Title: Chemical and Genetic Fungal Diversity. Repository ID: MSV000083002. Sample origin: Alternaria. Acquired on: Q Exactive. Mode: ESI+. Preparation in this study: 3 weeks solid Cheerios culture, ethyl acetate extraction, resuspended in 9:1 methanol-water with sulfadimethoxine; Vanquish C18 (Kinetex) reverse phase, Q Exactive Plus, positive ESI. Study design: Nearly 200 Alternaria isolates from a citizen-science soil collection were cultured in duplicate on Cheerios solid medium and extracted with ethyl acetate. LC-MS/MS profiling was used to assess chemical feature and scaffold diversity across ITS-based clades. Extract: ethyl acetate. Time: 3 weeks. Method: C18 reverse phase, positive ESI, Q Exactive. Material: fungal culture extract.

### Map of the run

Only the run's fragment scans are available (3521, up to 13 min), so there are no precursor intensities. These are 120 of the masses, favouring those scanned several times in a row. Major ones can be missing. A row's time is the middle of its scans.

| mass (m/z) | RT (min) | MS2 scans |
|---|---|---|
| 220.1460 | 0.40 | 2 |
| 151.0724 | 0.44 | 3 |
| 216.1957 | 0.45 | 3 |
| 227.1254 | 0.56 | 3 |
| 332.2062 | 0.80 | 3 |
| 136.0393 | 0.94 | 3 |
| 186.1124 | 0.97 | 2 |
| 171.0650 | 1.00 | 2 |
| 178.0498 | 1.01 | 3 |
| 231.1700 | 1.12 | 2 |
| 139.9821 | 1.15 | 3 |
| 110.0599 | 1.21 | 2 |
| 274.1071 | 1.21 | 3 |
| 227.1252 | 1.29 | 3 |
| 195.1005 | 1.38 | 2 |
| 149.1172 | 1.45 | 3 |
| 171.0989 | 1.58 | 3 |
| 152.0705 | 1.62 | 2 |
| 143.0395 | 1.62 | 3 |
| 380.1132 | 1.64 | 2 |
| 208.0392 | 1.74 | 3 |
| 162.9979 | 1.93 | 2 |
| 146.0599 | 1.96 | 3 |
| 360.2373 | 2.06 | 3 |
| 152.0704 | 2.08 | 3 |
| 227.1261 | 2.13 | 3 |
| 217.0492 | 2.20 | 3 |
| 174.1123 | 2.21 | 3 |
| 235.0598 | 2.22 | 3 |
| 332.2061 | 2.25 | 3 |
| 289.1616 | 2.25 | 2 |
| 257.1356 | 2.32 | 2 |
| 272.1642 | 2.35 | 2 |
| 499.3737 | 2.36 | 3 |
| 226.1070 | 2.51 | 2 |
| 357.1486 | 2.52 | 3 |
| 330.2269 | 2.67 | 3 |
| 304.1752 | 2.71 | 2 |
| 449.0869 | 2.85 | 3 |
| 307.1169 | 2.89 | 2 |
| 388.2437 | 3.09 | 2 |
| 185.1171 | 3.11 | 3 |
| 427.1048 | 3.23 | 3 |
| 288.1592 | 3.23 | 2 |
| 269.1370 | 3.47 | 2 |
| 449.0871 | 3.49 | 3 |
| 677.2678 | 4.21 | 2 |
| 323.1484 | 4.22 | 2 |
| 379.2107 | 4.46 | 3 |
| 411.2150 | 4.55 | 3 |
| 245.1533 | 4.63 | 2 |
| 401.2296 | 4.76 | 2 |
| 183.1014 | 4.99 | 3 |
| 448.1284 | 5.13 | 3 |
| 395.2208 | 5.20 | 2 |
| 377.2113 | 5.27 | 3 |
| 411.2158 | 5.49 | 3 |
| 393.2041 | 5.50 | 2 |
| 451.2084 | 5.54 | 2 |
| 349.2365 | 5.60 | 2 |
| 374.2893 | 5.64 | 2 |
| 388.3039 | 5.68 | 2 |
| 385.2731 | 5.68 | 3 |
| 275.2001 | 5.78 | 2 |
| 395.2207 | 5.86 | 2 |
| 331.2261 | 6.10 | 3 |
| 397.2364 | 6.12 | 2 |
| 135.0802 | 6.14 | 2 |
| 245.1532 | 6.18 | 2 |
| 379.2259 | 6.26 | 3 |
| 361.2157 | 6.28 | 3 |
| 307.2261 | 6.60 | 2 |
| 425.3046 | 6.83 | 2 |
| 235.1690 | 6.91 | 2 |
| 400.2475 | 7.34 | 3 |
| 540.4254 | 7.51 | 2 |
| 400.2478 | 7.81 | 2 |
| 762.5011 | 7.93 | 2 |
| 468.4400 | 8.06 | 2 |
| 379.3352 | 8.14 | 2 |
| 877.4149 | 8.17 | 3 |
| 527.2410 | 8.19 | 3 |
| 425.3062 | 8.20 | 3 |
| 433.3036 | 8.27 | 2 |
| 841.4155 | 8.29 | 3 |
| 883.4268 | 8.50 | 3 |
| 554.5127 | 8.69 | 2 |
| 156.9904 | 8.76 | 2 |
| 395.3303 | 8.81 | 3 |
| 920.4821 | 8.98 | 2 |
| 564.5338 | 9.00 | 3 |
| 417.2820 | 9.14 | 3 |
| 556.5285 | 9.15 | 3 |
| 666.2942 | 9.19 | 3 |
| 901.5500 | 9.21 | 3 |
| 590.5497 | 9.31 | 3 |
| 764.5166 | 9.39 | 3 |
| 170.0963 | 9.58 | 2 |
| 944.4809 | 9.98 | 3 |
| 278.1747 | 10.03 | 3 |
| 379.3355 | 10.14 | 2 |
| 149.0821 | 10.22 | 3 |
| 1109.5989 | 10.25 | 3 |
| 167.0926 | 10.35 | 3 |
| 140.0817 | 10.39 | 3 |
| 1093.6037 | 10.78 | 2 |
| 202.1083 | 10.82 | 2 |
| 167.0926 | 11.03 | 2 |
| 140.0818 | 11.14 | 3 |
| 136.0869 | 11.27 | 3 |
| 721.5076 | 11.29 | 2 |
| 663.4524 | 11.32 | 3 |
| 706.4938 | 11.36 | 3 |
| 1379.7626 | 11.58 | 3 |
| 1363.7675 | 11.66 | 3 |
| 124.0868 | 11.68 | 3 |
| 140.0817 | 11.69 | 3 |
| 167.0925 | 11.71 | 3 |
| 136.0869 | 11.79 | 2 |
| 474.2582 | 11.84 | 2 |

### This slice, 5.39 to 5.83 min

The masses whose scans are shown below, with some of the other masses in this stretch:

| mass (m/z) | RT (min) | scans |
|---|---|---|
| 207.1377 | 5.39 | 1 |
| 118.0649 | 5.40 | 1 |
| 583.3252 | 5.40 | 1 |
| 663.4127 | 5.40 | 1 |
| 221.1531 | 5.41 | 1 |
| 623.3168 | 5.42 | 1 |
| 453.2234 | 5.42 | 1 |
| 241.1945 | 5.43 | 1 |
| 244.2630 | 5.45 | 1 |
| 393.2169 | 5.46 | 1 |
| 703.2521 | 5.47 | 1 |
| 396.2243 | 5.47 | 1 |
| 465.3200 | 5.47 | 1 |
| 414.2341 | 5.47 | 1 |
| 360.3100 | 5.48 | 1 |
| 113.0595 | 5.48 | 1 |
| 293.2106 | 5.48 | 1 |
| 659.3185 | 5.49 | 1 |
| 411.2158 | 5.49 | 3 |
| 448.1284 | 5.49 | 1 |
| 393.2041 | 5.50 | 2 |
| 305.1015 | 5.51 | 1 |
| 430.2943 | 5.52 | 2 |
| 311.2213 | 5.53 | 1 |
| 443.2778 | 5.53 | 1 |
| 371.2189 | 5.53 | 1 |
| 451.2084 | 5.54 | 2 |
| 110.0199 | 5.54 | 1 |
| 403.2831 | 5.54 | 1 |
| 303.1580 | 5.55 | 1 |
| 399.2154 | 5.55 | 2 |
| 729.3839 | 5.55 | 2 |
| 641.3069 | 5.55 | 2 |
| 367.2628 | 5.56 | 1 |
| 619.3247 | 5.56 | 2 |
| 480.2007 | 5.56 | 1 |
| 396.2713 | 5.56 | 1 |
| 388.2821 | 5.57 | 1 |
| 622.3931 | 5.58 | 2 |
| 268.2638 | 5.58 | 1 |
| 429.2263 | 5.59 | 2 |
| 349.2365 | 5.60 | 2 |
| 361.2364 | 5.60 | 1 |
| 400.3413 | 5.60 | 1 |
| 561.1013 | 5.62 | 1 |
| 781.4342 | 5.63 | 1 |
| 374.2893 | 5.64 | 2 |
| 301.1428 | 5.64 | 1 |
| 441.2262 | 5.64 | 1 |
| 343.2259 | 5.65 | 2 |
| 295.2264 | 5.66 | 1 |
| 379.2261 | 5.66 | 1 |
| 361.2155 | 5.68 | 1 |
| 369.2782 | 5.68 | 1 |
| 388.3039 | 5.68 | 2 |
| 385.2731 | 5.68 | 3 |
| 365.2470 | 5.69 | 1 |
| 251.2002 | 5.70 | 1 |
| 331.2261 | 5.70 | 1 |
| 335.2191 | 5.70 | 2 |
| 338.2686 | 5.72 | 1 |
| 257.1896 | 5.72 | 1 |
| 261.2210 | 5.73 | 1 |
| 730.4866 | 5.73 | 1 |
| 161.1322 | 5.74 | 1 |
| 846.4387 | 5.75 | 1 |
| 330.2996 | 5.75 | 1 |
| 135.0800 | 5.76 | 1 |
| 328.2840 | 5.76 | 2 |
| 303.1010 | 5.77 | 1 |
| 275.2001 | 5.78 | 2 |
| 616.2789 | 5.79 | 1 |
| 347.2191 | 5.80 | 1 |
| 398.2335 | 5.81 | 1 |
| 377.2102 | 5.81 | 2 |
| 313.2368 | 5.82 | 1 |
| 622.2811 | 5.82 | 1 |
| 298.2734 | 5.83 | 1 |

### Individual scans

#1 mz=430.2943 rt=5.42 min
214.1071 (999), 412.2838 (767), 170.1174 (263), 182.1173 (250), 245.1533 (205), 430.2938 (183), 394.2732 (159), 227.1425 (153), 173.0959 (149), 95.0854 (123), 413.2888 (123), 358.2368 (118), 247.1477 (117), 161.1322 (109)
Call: Ion formula C26H40NO4+; adduct and structure open.
Peak formulas, by exact mass:
- 95.0854 C7H11+
- 161.1322 C12H17+
- 170.1174 C9H16NO2+
- 173.0959 C12H13O+
- 182.1173 C10H16NO2+
- 214.1071 C10H16NO4+
- 227.1425 C16H19O+
- 245.1533 C16H21O2+ (loss of C10H19NO2)
- 358.2368 C22H32NO3+ (loss of C4H8O)
- 394.2732 C26H36NO2+ (loss of 2 H2O)
- 412.2838 C26H38NO3+ (loss of H2O)
- 430.2938 precursor

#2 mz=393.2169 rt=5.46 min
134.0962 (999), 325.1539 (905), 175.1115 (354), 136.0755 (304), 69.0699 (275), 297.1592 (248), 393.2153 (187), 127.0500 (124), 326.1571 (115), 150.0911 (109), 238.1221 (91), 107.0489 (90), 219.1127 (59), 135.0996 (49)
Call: Likely Alternarizine A, CC(C)=CCOc1ccc(CC2NC(=O)C(Cc3ccccc3)N(C)C2=O)cc1 or a close isomer (C24H28N2O3, [M+H]+).
Peak formulas, by exact mass:
- 69.0699 C5H9+
- 107.0489 C7H7O+
- 127.0500 C5H7N2O2+
- 134.0962 C9H12N+
- 136.0755 C8H10NO+
- 150.0911 C9H12NO+
- 175.1115 C12H15O+
- 219.1127 C12H15N2O2+ (loss of C12H14O)
- 238.1221 C16H16NO+ (loss of C8H13NO2)
- 297.1592 C18H21N2O2+ (loss of C6H8O)
- 325.1539 C19H21N2O3+ (loss of C5H8)
- 393.2153 precursor

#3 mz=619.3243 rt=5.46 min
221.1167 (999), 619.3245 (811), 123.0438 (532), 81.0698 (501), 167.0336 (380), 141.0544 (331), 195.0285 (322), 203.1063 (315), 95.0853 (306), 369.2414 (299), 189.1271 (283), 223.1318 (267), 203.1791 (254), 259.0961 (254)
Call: Likely formula C37H46O8 ([M+H]+, ion C37H47O8+). Another ion of the same compound would help confirm this.
Peak formulas, by exact mass:
- 81.0698 C6H9+
- 95.0853 C7H11+
- 123.0438 C7H7O2+
- 141.0544 C7H9O3+
- 167.0336 C8H7O4+
- 189.1271 C13H17O+
- 195.0285 C9H7O5+
- 203.1063 C13H15O2+
- 203.1791 C15H23+
- 221.1167 C13H17O3+
- 223.1318 C13H19O3+
- 259.0961 C15H15O4+
- 369.2414 C24H33O3+
- 619.3245 precursor

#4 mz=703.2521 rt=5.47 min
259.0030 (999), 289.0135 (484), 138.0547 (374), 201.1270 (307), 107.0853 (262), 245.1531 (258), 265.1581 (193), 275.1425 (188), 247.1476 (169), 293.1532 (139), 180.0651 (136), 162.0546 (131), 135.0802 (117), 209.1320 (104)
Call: By mass alone: 138.0547 C7H8NO2+, 135.0802 C9H11O+, 107.0853 C8H11+. No formula scored well. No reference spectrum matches.

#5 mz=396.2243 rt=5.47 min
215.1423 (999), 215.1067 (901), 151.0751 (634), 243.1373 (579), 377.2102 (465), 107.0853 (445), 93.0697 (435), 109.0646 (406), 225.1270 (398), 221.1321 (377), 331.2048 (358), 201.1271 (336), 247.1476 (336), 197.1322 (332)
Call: Best ion formula, uncertain: C25H31O4+. The selected precursor is its M+1 isotope peak.

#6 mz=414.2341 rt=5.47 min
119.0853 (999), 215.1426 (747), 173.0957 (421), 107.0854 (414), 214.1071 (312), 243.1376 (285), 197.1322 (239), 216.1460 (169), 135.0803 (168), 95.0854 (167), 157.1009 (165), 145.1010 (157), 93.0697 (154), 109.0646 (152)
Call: By mass alone: 157.1009 C12H13+, 145.1010 C11H13+, 135.0803 C9H11O+, 119.0853 C9H11+, 109.0646 C7H9O+, 107.0854 C8H11+, 95.0854 C7H11+, 93.0697 C7H9+. Ranked ion formulas (unconfirmed): C17H36NO10+, score 0.09. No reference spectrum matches.

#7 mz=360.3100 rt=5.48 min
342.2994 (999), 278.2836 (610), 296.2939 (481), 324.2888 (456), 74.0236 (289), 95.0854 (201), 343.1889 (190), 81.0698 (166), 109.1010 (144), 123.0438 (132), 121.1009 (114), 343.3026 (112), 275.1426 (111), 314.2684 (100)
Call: Likely formula C20H41NO4 ([M+H]+, ion C20H42NO4+).
Peak formulas, by exact mass:
- 74.0236 C2H4NO2+
- 81.0698 C6H9+
- 95.0854 C7H11+
- 109.1010 C8H13+
- 121.1009 C9H13+
- 123.0438 C7H7O2+
- 278.2836 C19H36N+
- 296.2939 C19H38NO+ (loss of CH2O2 + H2O)
- 314.2684 C18H36NO3+ (loss of C2H6O)
- 324.2888 C20H38NO2+ (loss of 2 H2O)
- 342.2994 C20H40NO3+ (loss of H2O)

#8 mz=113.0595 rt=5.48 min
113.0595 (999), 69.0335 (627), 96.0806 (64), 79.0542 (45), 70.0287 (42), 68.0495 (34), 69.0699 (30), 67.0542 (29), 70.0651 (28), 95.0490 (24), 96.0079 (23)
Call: Ion formula C6H9O2+; adduct and structure open.
Ranked candidates for C6H10O3 [M+H-H2O]+:
- 0.39 (Hydroxyethyl)methacrylate, C=C(C)C(=O)OCCO
- 0.61 none of these
Peak formulas, by exact mass:
- 67.0542 C5H7+ (loss of CH2O2)
- 69.0335 C4H5O+ (loss of C2H4O)
- 69.0699 C5H9+ (loss of CO2)
- 113.0595 precursor

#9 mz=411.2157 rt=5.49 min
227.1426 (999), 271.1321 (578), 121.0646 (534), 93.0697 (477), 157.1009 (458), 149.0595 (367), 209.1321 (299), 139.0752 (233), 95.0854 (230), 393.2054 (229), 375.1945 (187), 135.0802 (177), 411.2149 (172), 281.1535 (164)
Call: Ion formula C25H31O5+; adduct and structure open.
Peak formulas, by exact mass:
- 93.0697 C7H9+
- 95.0854 C7H11+
- 121.0646 C8H9O+
- 135.0802 C9H11O+
- 139.0752 C8H11O2+
- 149.0595 C9H9O2+
- 157.1009 C12H13+
- 209.1321 C16H17+
- 227.1426 C16H19O+ (loss of C9H12O4)
- 271.1321 C17H19O3+ (loss of C8H12O2)
- 281.1535 C19H21O2+ (loss of C6H10O3)
- 375.1945 C25H27O3+ (loss of 2 H2O)
- 393.2054 C25H29O4+ (loss of H2O)
- 411.2149 precursor

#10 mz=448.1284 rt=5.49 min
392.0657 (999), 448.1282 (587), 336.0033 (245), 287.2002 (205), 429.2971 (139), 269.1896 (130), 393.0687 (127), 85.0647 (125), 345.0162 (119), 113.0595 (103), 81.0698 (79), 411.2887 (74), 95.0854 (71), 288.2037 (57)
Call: Reads as metal adduct ion.

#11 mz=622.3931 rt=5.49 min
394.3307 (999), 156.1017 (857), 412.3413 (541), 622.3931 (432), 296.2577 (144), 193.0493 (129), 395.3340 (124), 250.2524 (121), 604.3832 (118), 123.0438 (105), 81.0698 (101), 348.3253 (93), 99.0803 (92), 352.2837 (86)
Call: The ion is best explained as C34H56NO9+.
Peak formulas, by exact mass:
- 81.0698 C6H9+
- 99.0803 C6H11O+
- 123.0438 C7H7O2+
- 156.1017 C8H14NO2+
- 193.0493 C10H9O4+
- 250.2524 C17H32N+
- 296.2577 C18H34NO2+
- 348.3253 C23H42NO+
- 352.2837 C21H38NO3+
- 394.3307 C24H44NO3+
- 412.3413 C24H46NO4+
- 604.3832 C34H54NO8+ (loss of H2O)
- 622.3931 precursor

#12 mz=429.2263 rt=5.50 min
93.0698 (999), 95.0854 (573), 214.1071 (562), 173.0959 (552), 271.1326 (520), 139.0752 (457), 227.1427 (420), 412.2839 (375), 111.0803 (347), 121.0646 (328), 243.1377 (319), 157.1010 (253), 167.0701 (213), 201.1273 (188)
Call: Likely formula C25H32O6 ([M+H]+, ion C25H33O6+).
Peak formulas, by exact mass:
- 93.0698 C7H9+
- 95.0854 C7H11+
- 111.0803 C7H11O+
- 121.0646 C8H9O+
- 139.0752 C8H11O2+
- 157.1010 C12H13+
- 167.0701 C9H11O3+
- 173.0959 C12H13O+
- 201.1273 C14H17O+
- 227.1427 C16H19O+
- 243.1377 C16H19O2+ (loss of C9H14O4)
- 271.1326 C17H19O3+ (loss of C8H14O3)

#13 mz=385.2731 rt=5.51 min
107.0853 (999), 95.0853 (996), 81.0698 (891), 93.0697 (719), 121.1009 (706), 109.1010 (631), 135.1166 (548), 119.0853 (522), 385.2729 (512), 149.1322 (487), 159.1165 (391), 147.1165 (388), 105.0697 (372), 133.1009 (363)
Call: Ion formula C25H37O3+; adduct and structure open. Class: Prenol lipids.
Peak formulas, by exact mass:
- 81.0698 C6H9+
- 93.0697 C7H9+
- 95.0853 C7H11+
- 105.0697 C8H9+
- 107.0853 C8H11+
- 109.1010 C8H13+
- 119.0853 C9H11+
- 121.1009 C9H13+
- 133.1009 C10H13+
- 135.1166 C10H15+
- 147.1165 C11H15+
- 149.1322 C11H17+
- 159.1165 C12H15+
- 385.2729 precursor

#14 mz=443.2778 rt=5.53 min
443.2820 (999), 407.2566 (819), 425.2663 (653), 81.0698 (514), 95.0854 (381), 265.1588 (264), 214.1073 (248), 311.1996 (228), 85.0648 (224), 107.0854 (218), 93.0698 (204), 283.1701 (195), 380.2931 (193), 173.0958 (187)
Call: Mass differences fit H2O to 425.2663, 2 H2O to 407.2566. By mass alone: 107.0854 C8H11+, 95.0854 C7H11+, 93.0698 C7H9+, 85.0648 C5H9O+, 81.0698 C6H9+. No formula scored well. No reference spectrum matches.

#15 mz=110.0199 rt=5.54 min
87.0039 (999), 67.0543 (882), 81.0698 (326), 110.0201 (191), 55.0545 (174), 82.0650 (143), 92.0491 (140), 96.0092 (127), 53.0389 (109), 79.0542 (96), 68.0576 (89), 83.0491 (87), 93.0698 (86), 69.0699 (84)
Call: No formula scored well. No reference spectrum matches.

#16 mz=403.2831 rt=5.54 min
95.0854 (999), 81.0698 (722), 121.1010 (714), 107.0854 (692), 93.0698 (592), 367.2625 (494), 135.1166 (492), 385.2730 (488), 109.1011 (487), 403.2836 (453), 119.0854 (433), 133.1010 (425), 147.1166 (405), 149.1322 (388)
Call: [M+H]+ of C25H38O4; best candidate, uncertain: terpestacin, CC1=CCC2(C)C(=O)C(O)=C(C(C)CO)C2CC=C(C)C(O)CCC(C)=CCC1.
Ranked candidates for C25H38O4 [M+H]+:
- 0.51 terpestacin, CC1=CCC2(C)C(=O)C(O)=C(C(C)CO)C2CC=C(C)C(O)CCC(C)=CCC1
- 0.49 none of these
Peak formulas, by exact mass:
- 81.0698 C6H9+
- 93.0698 C7H9+
- 95.0854 C7H11+
- 107.0854 C8H11+
- 109.1011 C8H13+
- 119.0854 C9H11+
- 121.1010 C9H13+
- 133.1010 C10H13+
- 135.1166 C10H15+
- 147.1166 C11H15+
- 149.1322 C11H17+
- 367.2625 C25H35O2+ (loss of 2 H2O)
- 385.2730 C25H37O3+ (loss of H2O)
- 403.2836 precursor

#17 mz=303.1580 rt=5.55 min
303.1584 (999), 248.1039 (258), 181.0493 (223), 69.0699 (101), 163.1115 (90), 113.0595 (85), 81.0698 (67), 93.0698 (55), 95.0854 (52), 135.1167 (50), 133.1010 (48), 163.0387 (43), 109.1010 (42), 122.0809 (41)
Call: Likely formula C18H22O4 ([M+H]+, ion C18H23O4+).
Ranked candidates for C18H22O4 [M+H]+:
- 0.33 prosolanapyrone III, CC=CC=CCCCCC=Cc1cc(OC)c(C=O)c(=O)o1
- 0.17 Solanapyrone A, COc1cc(C2C(C)C=CC3CCCCC32)oc(=O)c1C=O
- 0.50 none of these
Peak formulas, by exact mass:
- 69.0699 C5H9+
- 81.0698 C6H9+
- 93.0698 C7H9+
- 95.0854 C7H11+
- 109.1010 C8H13+ (loss of C10H10O4)
- 113.0595 C6H9O2+ (loss of C12H14O2)
- 133.1010 C10H13+ (loss of C8H10O4)
- 135.1167 C10H15+ (loss of C8H8O4)
- 163.0387 C9H7O3+ (loss of C9H16O)
- 163.1115 C11H15O+ (loss of C7H8O3)
- 181.0493 C9H9O4+ (loss of C9H14)
- 248.1039 C14H16O4+•
- 303.1584 precursor

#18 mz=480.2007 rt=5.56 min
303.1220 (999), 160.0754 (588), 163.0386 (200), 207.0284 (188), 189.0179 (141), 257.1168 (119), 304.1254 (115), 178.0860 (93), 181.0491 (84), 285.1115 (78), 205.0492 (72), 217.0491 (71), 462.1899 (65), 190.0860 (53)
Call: Level 4: C27H29NO7 | [M+H]+.
Peak formulas, by exact mass:
- 160.0754 C10H10NO+
- 163.0386 C9H7O3+
- 178.0860 C10H12NO2+
- 181.0491 C9H9O4+
- 190.0860 C11H12NO2+
- 205.0492 C11H9O4+
- 207.0284 C10H7O5+
- 217.0491 C12H9O4+
- 257.1168 C16H17O3+
- 285.1115 C17H17O4+ (loss of C10H13NO3)
- 303.1220 C17H19O5+ (loss of C10H11NO2)
- 462.1899 C27H28NO6+ (loss of H2O)

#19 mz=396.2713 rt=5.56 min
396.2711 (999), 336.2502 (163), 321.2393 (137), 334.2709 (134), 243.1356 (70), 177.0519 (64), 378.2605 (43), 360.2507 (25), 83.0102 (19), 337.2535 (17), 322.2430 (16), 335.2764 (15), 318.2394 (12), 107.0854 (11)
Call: Likely formula C20H39NO5 ([M+Na]+, ion C20H39NNaO5+).
Peak formulas, by exact mass:
- 83.0102 C2H4NaO2+
- 107.0854 C8H11+
- 318.2394 C18H33NNaO2+ (loss of C2H6O3)
- 321.2393 C18H34NaO3+ (loss of C2H5NO2)
- 334.2709 C19H37NNaO2+ (loss of CH2O3)
- 336.2502 C18H35NNaO3+ (loss of C2H4O2)
- 378.2605 C20H37NNaO4+ (loss of H2O)
- 396.2711 precursor

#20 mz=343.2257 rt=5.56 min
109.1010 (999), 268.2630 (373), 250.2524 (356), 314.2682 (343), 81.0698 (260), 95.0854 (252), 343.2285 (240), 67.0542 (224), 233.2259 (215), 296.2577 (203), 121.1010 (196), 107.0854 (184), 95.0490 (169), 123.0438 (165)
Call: Best ion formula, uncertain: C22H31O3+.
Peak formulas, by exact mass:
- 67.0542 C5H7+
- 81.0698 C6H9+
- 95.0490 C6H7O+
- 95.0854 C7H11+
- 107.0854 C8H11+
- 109.1010 C8H13+
- 121.1010 C9H13+
- 123.0438 C7H7O2+
- 343.2285 precursor

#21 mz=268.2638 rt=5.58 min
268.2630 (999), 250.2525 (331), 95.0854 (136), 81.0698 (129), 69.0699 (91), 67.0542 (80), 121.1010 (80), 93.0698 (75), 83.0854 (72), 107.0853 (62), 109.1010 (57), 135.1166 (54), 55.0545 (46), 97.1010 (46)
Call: Ion formula C17H34NO+; adduct and structure open.
Peak formulas, by exact mass:
- 55.0545 C4H7+
- 67.0542 C5H7+
- 69.0699 C5H9+ (loss of C12H25NO)
- 81.0698 C6H9+ (loss of C11H25NO)
- 83.0854 C6H11+ (loss of C11H23NO)
- 93.0698 C7H9+
- 95.0854 C7H11+ (loss of C10H23NO)
- 97.1010 C7H13+ (loss of C10H21NO)
- 107.0853 C8H11+
- 109.1010 C8H13+ (loss of C9H21NO)
- 121.1010 C9H13+
- 135.1166 C10H15+
- 250.2525 C17H32N+ (loss of H2O)
- 268.2630 precursor

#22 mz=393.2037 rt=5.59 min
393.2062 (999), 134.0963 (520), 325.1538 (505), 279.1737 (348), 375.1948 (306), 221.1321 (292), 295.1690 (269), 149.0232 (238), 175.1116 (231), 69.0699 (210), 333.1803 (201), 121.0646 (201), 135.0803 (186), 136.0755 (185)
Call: Best ion formula, uncertain: C25H29O4+. This scan alone may not settle the call.
Peak formulas, by exact mass:
- 69.0699 C5H9+
- 121.0646 C8H9O+
- 135.0803 C9H11O+
- 149.0232 C8H5O3+
- 175.1116 C12H15O+
- 221.1321 C17H17+ (loss of C8H12O4)
- 279.1737 C20H23O+ (loss of C5H6O3)
- 295.1690 C20H23O2+ (loss of C5H6O2)
- 375.1948 C25H27O3+ (loss of H2O)
- 393.2062 precursor

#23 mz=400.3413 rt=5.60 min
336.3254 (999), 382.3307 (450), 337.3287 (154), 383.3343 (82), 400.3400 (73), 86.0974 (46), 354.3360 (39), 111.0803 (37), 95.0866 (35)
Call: Ion formula C23H46NO4+; adduct and structure open. Class: Carboxylic acids and derivatives.
Peak formulas, by exact mass:
- 336.3254 C22H42NO+ (loss of CH2O2 + H2O)
- 382.3307 C23H44NO3+ (loss of H2O)
- 400.3400 precursor

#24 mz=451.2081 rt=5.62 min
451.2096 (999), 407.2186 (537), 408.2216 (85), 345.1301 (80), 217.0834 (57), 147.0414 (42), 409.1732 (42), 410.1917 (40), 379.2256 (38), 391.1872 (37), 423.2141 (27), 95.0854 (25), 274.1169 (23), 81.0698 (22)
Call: Appears at about the same time as scan 12, and the two masses fit one molecule, C25H32O6, as [M+H]+ there and [M+Na]+ here. The ion is then C25H32NaO6+.
Peak formulas, by exact mass:
- 81.0698 C6H9+
- 95.0854 C7H11+
- 147.0414 C7H8NaO2+
- 217.0834 C11H14NaO3+
- 345.1301 C17H22NaO6+ (loss of C8H10)
- 391.1872 C23H28NaO4+ (loss of C2H4O2)
- 407.2186 C24H32NaO4+ (loss of CO2)
- 423.2141 C24H32NaO5+ (loss of CO)
- 451.2096 precursor

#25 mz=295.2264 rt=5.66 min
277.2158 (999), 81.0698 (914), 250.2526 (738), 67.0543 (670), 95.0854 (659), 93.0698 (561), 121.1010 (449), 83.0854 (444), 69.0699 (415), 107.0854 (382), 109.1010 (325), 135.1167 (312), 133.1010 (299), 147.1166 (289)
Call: Likely formula C18H30O3 ([M+H]+, ion C18H31O3+).
Peak formulas, by exact mass:
- 67.0543 C5H7+
- 69.0699 C5H9+
- 81.0698 C6H9+
- 83.0854 C6H11+
- 93.0698 C7H9+
- 95.0854 C7H11+
- 107.0854 C8H11+ (loss of C10H20O3)
- 109.1010 C8H13+ (loss of C10H18O3)
- 121.1010 C9H13+ (loss of C9H18O3)
- 133.1010 C10H13+ (loss of C8H18O3)
- 135.1167 C10H15+ (loss of C8H16O3)
- 147.1166 C11H15+ (loss of C7H16O3)
- 277.2158 C18H29O2+ (loss of H2O)

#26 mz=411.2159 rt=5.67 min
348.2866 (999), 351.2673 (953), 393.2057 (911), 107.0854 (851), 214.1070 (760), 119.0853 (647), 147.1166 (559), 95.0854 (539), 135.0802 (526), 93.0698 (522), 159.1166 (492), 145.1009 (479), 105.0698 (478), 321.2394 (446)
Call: Best ion formula, uncertain: C25H31O5+.
Peak formulas, by exact mass:
- 93.0698 C7H9+
- 95.0854 C7H11+
- 105.0698 C8H9+
- 107.0854 C8H11+
- 119.0853 C9H11+
- 135.0802 C9H11O+
- 145.1009 C11H13+
- 147.1166 C11H15+
- 159.1166 C12H15+
- 393.2057 C25H29O4+ (loss of H2O)

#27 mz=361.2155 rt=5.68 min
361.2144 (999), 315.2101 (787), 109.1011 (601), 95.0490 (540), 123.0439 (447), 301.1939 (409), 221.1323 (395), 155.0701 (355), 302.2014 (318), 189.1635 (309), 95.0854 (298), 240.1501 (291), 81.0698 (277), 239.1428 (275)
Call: Best ion formula, uncertain: C25H29O2+.
Peak formulas, by exact mass:
- 81.0698 C6H9+
- 95.0490 C6H7O+
- 95.0854 C7H11+
- 109.1011 C8H13+
- 123.0439 C7H7O2+
- 189.1635 C14H21+ (loss of C11H8O2)
- 221.1323 C17H17+ (loss of C8H12O2)
- 239.1428 C17H19O+ (loss of C8H10O)
- 240.1501 C17H20O+•
- 301.1939 C23H25+ (loss of C2H4O2)
- 315.2101 C24H27+ (loss of CH2O2)
- 361.2144 precursor

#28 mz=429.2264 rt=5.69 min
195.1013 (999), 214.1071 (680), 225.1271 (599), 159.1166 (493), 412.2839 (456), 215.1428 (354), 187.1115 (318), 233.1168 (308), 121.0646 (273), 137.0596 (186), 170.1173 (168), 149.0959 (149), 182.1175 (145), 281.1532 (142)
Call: Best ion formula, uncertain: C25H33O6+.
Peak formulas, by exact mass:
- 121.0646 C8H9O+
- 137.0596 C8H9O2+
- 149.0959 C10H13O+
- 159.1166 C12H15+
- 187.1115 C13H15O+
- 195.1013 C11H15O3+
- 215.1428 C15H19O+
- 225.1271 C16H17O+
- 233.1168 C14H17O3+ (loss of C11H16O3)
- 281.1532 C19H21O2+ (loss of C6H12O4)

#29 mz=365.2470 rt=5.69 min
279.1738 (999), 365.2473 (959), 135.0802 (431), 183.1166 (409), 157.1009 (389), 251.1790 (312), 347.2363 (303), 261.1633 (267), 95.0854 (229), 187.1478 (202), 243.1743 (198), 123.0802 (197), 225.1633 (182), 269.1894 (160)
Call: The ion is best explained as C25H33O2+.
Peak formulas, by exact mass:
- 95.0854 C7H11+
- 123.0802 C8H11O+
- 135.0802 C9H11O+
- 157.1009 C12H13+
- 183.1166 C14H15+ (loss of C11H18O2)
- 187.1478 C14H19+ (loss of C11H14O2)
- 225.1633 C17H21+ (loss of C8H12O2)
- 243.1743 C17H23O+ (loss of C8H10O)
- 251.1790 C19H23+ (loss of C6H10O2)
- 261.1633 C20H21+ (loss of C5H12O2)
- 269.1894 C19H25O+ (loss of C6H8O)
- 279.1738 C20H23O+ (loss of C5H10O)
- 347.2363 C25H31O+ (loss of H2O)
- 365.2473 precursor

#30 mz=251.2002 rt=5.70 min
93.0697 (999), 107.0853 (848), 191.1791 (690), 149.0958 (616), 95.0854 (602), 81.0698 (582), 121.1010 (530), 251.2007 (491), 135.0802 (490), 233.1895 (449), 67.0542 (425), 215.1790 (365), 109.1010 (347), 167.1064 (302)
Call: Likely formula C16H26O2 ([M+H]+, ion C16H27O2+). Class: Fatty Acyls.
Peak formulas, by exact mass:
- 67.0542 C5H7+ (loss of C11H20O2)
- 81.0698 C6H9+ (loss of C10H18O2)
- 93.0697 C7H9+ (loss of C9H18O2)
- 95.0854 C7H11+ (loss of C9H16O2)
- 107.0853 C8H11+ (loss of C8H16O2)
- 109.1010 C8H13+ (loss of C8H14O2)
- 121.1010 C9H13+ (loss of C7H14O2)
- 135.0802 C9H11O+ (loss of C7H16O)
- 149.0958 C10H13O+ (loss of C6H14O)
- 167.1064 C10H15O2+ (loss of C6H12)
- 191.1791 C14H23+ (loss of C2H4O2)
- 215.1790 C16H23+ (loss of 2 H2O)
- 233.1895 C16H25O+ (loss of H2O)
- 251.2007 precursor

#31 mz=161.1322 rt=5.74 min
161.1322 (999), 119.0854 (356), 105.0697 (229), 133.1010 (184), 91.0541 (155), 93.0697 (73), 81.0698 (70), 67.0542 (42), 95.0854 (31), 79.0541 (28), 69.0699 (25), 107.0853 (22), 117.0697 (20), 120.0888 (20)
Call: Ion formula C12H17+; adduct and structure open.
Peak formulas, by exact mass:
- 67.0542 C5H7+ (loss of C7H10)
- 69.0699 C5H9+ (loss of C7H8)
- 79.0541 C6H7+ (loss of C6H10)
- 81.0698 C6H9+ (loss of C6H8)
- 91.0541 C7H7+ (loss of C5H10)
- 93.0697 C7H9+ (loss of C5H8)
- 95.0854 C7H11+ (loss of C5H6)
- 105.0697 C8H9+ (loss of C4H8)
- 107.0853 C8H11+ (loss of C4H6)
- 117.0697 C9H9+ (loss of C3H8)
- 119.0854 C9H11+ (loss of C3H6)
- 133.1010 C10H13+ (loss of C2H4)
- 161.1322 precursor

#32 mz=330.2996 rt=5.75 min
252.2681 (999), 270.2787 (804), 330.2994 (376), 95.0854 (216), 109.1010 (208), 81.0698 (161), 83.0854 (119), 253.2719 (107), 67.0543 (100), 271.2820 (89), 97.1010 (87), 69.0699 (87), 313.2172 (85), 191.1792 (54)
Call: Ion formula C19H40NO3+; adduct and structure open.
Peak formulas, by exact mass:
- 67.0543 C5H7+
- 69.0699 C5H9+
- 81.0698 C6H9+
- 83.0854 C6H11+
- 95.0854 C7H11+
- 97.1010 C7H13+
- 109.1010 C8H13+
- 252.2681 C17H34N+ (loss of C2H6O3)
- 270.2787 C17H36NO+ (loss of C2H4O2)
- 330.2994 precursor

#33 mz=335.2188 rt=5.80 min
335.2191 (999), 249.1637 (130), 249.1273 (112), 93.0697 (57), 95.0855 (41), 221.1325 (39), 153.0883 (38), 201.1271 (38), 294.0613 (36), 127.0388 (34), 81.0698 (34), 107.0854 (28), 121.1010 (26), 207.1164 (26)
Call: Ion formula C18H32NaO4+; adduct and structure open. This scan alone may not settle the call.

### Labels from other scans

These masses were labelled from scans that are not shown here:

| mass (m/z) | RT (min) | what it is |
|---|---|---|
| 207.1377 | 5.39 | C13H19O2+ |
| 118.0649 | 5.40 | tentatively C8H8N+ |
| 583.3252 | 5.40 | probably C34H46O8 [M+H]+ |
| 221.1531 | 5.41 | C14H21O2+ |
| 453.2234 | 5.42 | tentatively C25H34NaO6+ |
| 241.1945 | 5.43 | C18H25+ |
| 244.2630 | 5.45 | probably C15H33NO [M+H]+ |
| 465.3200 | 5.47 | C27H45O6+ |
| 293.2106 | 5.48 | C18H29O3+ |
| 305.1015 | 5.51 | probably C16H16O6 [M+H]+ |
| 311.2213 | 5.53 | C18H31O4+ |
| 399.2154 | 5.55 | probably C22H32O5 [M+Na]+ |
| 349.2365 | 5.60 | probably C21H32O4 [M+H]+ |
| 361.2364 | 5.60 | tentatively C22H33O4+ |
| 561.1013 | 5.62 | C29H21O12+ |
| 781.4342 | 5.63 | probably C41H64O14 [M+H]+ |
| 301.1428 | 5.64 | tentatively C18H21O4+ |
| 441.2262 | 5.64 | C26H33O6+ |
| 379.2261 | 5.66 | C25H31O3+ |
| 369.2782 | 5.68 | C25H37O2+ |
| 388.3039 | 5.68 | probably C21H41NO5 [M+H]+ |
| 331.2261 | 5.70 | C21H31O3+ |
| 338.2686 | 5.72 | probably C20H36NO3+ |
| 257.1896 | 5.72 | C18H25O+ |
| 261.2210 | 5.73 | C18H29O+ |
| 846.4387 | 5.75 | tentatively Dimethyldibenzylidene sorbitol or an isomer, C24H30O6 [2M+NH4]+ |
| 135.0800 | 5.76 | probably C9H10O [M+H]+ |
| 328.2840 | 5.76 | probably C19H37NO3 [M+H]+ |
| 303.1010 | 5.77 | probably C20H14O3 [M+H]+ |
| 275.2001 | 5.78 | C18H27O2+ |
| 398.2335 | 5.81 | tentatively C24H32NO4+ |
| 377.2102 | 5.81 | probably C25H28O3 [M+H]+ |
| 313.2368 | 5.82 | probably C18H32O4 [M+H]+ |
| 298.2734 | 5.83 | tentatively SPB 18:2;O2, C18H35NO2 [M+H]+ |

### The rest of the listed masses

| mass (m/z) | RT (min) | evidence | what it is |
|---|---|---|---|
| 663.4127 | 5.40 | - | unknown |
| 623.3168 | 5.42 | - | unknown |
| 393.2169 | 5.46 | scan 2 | likely Alternarizine A or an isomer, C24H28N2O3 [M+H]+ |
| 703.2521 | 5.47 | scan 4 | unknown |
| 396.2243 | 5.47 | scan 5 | perhaps an isotope peak of C25H31O4+ |
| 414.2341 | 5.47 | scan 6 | unknown |
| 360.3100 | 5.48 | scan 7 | probably C20H41NO4 [M+H]+ |
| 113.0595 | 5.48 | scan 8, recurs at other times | C6H9O2+ (perhaps background, or a peak's tail) |
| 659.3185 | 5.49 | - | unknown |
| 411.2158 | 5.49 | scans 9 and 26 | C25H31O5+ |
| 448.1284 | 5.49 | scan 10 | probably a metal adduct ion |
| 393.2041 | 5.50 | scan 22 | tentatively C25H29O4+ |
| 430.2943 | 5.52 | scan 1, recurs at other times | C26H40NO4+ (perhaps background, or a peak's tail) |
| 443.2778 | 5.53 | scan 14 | unknown |
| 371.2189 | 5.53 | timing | probably [M+Na]+ of the molecule that gives 349.2365 (C21H32O4) |
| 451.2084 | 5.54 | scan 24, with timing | probably [M+Na]+ of the molecule that gives 429.2263 (C25H32O6) |
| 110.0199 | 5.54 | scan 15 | unknown |
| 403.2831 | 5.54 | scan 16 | tentatively terpestacin, C25H38O4 [M+H]+ |
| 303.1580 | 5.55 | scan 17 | probably C18H22O4 [M+H]+ |
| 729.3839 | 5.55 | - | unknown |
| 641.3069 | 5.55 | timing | probably [M+Na]+ of the molecule that gives 619.3247 (C37H46O8) |
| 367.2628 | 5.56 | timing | probably [M+H-2H2O]+ of the molecule that gives 403.2831 (tentatively terpestacin) |
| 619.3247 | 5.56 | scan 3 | probably C37H46O8 [M+H]+ |
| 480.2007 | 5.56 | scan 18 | probably C27H29NO7 [M+H]+ |
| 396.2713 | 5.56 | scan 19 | probably C20H39NO5 [M+Na]+ |
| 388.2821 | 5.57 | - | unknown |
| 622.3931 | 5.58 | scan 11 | C34H56NO9+ |
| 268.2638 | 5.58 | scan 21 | C17H34NO+ |
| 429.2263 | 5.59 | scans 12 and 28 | probably C25H32O6 [M+H]+ |
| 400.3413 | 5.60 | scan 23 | C23H46NO4+ |
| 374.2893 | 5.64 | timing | probably [M+H]+ of the molecule that gives 396.2713 (C20H39NO5) |
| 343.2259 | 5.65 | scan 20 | tentatively C22H31O3+ |
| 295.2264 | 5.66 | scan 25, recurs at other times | probably C18H30O3 [M+H]+ (perhaps background, or a peak's tail) |
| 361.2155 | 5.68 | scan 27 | tentatively C25H29O2+ |
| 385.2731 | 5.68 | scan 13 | C25H37O3+ |
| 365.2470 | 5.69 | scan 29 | C25H33O2+ |
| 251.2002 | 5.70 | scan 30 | probably C16H26O2 [M+H]+ |
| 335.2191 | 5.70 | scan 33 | probably C18H32NaO4+ |
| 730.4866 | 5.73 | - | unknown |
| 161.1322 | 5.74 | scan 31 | C12H17+ |
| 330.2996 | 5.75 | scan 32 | C19H40NO3+ |
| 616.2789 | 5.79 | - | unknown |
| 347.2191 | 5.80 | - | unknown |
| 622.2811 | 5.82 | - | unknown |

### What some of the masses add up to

- At 5.54 min, 2 masses probably come from one molecule, tentatively terpestacin (C25H38O4): 403.2831 [M+H]+ and 367.2628 [M+H-2H2O]+.
- At 5.56 min, 2 masses probably come from one molecule, C37H46O8: 619.3247 [M+H]+ and 641.3069 [M+Na]+.
- At 5.56 min, 2 masses probably come from one molecule, C20H39NO5: 396.2713 [M+Na]+ and 374.2893 [M+H]+.
- At 5.59 min, 2 masses probably come from one molecule, C25H32O6: 429.2263 [M+H]+ and 451.2084 [M+Na]+.
- At 5.60 min, 2 masses probably come from one molecule, C21H32O4: 349.2365 [M+H]+ and 371.2189 [M+Na]+.